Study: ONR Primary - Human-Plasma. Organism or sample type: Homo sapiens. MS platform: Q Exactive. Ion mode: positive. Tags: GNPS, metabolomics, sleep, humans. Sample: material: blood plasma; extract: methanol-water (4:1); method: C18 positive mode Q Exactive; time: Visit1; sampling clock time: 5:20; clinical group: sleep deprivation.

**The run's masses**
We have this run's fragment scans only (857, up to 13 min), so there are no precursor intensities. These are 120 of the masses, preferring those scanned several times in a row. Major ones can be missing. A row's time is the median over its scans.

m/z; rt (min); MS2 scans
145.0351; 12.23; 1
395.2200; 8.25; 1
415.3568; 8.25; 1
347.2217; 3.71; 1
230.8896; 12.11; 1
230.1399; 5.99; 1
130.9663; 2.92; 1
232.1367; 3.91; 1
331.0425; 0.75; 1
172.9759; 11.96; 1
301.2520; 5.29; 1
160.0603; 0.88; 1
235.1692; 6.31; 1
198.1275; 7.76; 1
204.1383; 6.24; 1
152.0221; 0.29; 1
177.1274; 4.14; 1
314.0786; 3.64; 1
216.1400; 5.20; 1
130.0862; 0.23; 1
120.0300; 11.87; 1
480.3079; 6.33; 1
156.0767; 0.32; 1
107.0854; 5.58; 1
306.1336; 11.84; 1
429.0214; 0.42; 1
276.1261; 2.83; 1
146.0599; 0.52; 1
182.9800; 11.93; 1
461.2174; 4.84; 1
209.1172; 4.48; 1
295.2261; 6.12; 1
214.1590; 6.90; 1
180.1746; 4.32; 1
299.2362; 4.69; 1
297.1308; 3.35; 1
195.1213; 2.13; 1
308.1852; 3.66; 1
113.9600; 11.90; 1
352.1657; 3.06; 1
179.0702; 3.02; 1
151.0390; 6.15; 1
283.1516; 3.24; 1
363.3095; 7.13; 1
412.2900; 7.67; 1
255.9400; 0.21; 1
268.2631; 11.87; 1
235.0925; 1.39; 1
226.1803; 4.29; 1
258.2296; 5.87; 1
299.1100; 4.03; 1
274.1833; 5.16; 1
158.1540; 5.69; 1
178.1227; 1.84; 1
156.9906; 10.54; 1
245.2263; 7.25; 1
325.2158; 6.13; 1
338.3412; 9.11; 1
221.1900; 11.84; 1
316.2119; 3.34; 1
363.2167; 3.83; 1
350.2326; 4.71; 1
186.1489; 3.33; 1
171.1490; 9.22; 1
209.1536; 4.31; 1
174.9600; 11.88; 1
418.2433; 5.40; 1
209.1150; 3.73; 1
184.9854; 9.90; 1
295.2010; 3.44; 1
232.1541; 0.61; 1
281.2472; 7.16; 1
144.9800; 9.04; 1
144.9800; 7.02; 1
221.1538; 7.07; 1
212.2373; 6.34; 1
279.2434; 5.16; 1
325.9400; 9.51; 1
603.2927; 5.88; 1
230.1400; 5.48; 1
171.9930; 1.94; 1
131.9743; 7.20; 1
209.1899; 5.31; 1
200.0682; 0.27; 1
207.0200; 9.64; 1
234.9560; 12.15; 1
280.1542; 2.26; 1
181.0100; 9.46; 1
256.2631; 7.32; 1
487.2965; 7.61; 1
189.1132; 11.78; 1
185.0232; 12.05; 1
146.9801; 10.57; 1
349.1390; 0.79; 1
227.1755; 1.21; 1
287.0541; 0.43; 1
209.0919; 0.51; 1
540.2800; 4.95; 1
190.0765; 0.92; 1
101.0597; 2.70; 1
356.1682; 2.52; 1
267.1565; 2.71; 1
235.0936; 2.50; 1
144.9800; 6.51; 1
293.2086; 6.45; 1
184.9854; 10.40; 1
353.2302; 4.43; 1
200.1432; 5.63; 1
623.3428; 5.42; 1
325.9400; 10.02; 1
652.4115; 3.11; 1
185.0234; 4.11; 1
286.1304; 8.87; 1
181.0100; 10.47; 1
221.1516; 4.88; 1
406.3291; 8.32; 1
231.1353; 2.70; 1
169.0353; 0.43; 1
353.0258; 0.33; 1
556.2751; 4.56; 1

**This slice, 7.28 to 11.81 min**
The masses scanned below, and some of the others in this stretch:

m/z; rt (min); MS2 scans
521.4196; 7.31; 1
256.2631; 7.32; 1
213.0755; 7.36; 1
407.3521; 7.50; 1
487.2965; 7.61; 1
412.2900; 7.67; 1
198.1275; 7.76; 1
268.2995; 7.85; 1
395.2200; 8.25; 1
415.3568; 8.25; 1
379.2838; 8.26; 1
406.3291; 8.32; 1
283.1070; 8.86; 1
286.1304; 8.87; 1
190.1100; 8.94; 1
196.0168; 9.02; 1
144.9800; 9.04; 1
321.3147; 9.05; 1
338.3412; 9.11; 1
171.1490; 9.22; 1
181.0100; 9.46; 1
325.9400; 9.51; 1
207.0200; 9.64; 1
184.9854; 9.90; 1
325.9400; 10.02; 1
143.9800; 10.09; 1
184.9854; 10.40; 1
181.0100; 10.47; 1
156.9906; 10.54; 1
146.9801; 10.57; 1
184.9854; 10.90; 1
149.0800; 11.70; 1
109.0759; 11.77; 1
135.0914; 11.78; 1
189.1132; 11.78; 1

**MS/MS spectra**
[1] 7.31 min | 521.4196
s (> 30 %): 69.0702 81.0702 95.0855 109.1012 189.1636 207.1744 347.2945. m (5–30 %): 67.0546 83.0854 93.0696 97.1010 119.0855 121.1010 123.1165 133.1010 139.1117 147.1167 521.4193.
The ion is C32H57O5+. Estimated probability 0.93.
Fragment ions: 67.0546: C5H7+ | 69.0702: C5H9+ | 81.0702: C6H9+ | 83.0854: C6H11+ | 93.0696: C7H9+ | 95.0855: C7H11+ | 97.1010: C7H13+ | 109.1012: C8H13+ | 119.0855: C9H11+ | 121.1010: C9H13+ | 123.1165: C9H15+ | 133.1010: C10H13+ | 139.1117: C9H15O+ | 147.1167: C11H15+ | 189.1636: C14H21+ | 207.1744: C14H23O+ | 347.2945: C23H39O2+ | 521.4193: C32H57O5+ (precursor)

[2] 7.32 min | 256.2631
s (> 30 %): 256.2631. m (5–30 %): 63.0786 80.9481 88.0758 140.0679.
Best ion formula, uncertain: C16H34NO+.

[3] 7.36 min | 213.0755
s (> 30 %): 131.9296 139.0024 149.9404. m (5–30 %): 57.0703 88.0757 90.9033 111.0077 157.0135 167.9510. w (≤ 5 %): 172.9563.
Best ion formula, uncertain: C10H13O5+. The call may need more than this one scan. Some main peaks are unassigned, so the spectrum may be mixed.

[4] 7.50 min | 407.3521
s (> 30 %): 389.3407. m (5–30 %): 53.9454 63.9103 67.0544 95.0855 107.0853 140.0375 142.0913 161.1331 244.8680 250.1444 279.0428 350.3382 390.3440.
The ion is C26H47O3+. Estimated probability 0.93.
Fragment ions: 67.0544: C5H7+ | 95.0855: C7H11+ | 107.0853: C8H11+ | 161.1331: C12H17+ | 389.3407: C26H45O2+
Possible structures for C26H46O3 [M+H]+ (probability): 15-(3,4-dimethyl-5-pentylfuran-2-yl)-pentadecanoic acid, CCCCCc1oc(CCCCCCCCCCCCCCC(=O)O)c(C)c1C 0.10 | CC(C)CC(CC(C)C)C(=O)C1C2CCC(O2)C1C(=O)C(CC(C)C)CC(C)C 0.03 | none of these 0.87

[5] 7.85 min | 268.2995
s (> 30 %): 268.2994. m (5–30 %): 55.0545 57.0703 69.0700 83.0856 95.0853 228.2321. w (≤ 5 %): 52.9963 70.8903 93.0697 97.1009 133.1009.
The ion is C18H38N+. Estimated probability 0.92.
Fragment ions: 55.0545: C4H7+ | 57.0703: C4H9+ | 69.0700: C5H9+ | 83.0856: C6H11+ | 95.0853: C7H11+ | 97.1009: C7H13+ | 268.2994: C18H38N+ (precursor)

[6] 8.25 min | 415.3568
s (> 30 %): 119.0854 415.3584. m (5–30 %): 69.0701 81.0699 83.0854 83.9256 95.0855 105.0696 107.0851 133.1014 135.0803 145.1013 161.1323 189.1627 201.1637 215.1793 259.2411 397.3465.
The ion is C28H47O2+. Estimated probability 0.95.
Fragment ions: 69.0701: C5H9+ | 81.0699: C6H9+ | 83.0854: C6H11+ | 95.0855: C7H11+ | 105.0696: C8H9+ | 107.0851: C8H11+ | 119.0854: C9H11+ | 133.1014: C10H13+ | 135.0803: C9H11O+ | 145.1013: C11H13+ | 161.1323: C12H17+ | 189.1627: C14H21+ | 201.1637: C15H21+ | 215.1793: C16H23+ | 259.2411: C19H31+ | 397.3465: C28H45O+ | 415.3584: C28H47O2+ (precursor)

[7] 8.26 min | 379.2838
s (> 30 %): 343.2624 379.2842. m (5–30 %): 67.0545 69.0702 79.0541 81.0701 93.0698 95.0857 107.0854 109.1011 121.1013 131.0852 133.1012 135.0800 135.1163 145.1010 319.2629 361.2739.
The ion is C23H39O4+. Estimated probability 1.00.
Fragment ions: 67.0545: C5H7+ | 69.0702: C5H9+ | 79.0541: C6H7+ | 81.0701: C6H9+ | 93.0698: C7H9+ | 95.0857: C7H11+ | 107.0854: C8H11+ | 109.1011: C8H13+ | 121.1013: C9H13+ | 131.0852: C10H11+ | 133.1012: C10H13+ | 135.0800: C9H11O+ | 135.1163: C10H15+ | 145.1010: C11H13+ | 319.2629: C21H35O2+ | 343.2624: C23H35O2+ | 361.2739: C23H37O3+ | 379.2842: C23H39O4+ (precursor)

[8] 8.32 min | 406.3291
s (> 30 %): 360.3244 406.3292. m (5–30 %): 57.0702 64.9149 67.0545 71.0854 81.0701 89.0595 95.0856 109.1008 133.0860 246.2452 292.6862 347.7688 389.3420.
Best ion formula, uncertain: C23H45NNaO3+. This scan alone may not settle the call. Estimated probability 0.85.
Fragment ions: 57.0702: C4H9+ | 67.0545: C5H7+ | 71.0854: C5H11+ | 81.0701: C6H9+ | 95.0856: C7H11+ | 109.1008: C8H13+ | 360.3244: C22H43NNaO+ | 406.3292: C23H45NNaO3+ (precursor)
Possible structures for C23H45NO3 [M+Na]+ (probability): 11-(dodecanoylamino)undecanoic acid, CCCCCCCCCCCC(=O)NCCCCCCCCCCC(=O)O 0.05 | Serinolamide A, CCCCCCCCCCCCCC=CCCC(=O)N(C)C(CO)COC 0.03 | none of these 0.92

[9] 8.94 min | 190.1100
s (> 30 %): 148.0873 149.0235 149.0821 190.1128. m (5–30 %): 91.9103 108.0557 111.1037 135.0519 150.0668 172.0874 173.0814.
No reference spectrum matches. No formula scored well. Small ions: 149.0821 C7H9N4+, 108.0557 C5H6N3+.

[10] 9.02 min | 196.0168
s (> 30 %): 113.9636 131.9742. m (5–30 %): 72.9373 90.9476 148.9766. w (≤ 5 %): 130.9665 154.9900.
Likely inorganic or metal-containing ion. Estimated probability 0.80.

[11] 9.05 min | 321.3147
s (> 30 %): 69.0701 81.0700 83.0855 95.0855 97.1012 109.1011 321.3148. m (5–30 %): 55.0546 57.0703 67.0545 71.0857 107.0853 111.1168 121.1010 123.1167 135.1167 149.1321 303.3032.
The ion is C22H41O+. Estimated probability 1.00.
Fragment ions: 55.0546: C4H7+ | 57.0703: C4H9+ | 67.0545: C5H7+ | 69.0701: C5H9+ | 71.0857: C5H11+ | 81.0700: C6H9+ | 83.0855: C6H11+ | 95.0855: C7H11+ | 97.1012: C7H13+ | 107.0853: C8H11+ | 109.1011: C8H13+ | 111.1168: C8H15+ | 121.1010: C9H13+ | 123.1167: C9H15+ | 135.1167: C10H15+ | 149.1321: C11H17+ | 321.3148: C22H41O+ (precursor)

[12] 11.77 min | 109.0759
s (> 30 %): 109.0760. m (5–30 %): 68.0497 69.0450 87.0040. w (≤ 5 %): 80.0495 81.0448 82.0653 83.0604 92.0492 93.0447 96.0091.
The ion is C6H9N2+. Estimated probability 1.00.
Fragment ions: 68.0497: C4H6N+ | 69.0450: C3H5N2+ | 80.0495: C5H6N+ | 81.0448: C4H5N2+ | 82.0653: C5H8N+ | 83.0604: C4H7N2+ | 92.0492: C6H6N+ | 93.0447: C5H5N2+ | 109.0760: C6H9N2+ (precursor)

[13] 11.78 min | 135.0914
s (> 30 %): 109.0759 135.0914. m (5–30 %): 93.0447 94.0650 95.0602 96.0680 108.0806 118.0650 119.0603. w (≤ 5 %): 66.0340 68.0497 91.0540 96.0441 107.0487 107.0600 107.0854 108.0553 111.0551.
The ion is C8H11N2+. Estimated probability 1.00.
Fragment ions: 91.0540: C7H7+ | 93.0447: C5H5N2+ | 94.0650: C6H8N+ | 95.0602: C5H7N2+ | 107.0600: C6H7N2+ | 108.0806: C7H10N+ | 109.0759: C6H9N2+ | 118.0650: C8H8N+ | 119.0603: C7H7N2+ | 135.0914: C8H11N2+ (precursor)

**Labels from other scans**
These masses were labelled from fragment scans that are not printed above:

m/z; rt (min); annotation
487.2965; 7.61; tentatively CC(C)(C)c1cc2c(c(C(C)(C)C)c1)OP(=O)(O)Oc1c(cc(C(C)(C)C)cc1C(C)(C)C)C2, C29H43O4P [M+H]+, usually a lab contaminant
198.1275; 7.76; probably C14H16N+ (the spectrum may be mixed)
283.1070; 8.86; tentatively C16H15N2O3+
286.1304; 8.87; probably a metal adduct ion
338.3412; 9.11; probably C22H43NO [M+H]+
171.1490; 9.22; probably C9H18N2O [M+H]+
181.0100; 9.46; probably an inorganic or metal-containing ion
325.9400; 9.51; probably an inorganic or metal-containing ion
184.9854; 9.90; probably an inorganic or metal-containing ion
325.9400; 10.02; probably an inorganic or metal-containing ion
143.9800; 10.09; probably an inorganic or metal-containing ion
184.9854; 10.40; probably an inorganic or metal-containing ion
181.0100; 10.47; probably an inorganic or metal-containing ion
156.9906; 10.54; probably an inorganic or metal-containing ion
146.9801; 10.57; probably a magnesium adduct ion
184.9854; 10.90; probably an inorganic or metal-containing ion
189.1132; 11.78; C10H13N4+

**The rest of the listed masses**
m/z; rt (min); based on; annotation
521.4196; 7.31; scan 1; C32H57O5+
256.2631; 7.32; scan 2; tentatively C16H34NO+
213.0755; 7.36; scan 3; tentatively C10H13O5+ (the spectrum may be mixed)
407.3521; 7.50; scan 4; C26H47O3+
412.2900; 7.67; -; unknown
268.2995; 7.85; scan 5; C18H38N+
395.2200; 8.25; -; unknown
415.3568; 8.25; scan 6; C28H47O2+
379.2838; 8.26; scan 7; C23H39O4+
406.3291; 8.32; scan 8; tentatively C23H45NNaO3+
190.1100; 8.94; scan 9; unknown
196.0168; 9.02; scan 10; probably an inorganic or metal-containing ion
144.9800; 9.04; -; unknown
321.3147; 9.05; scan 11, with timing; probably [M+H-NH3]+ of the molecule that gives 338.3412 (C22H43NO)
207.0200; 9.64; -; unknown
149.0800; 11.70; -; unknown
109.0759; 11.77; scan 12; C6H9N2+
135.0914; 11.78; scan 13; C8H11N2+

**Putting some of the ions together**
- At 9.11 min, 2 masses probably come from one molecule, C22H43NO: 338.3412 [M+H]+ and 321.3147 [M+H-NH3]+.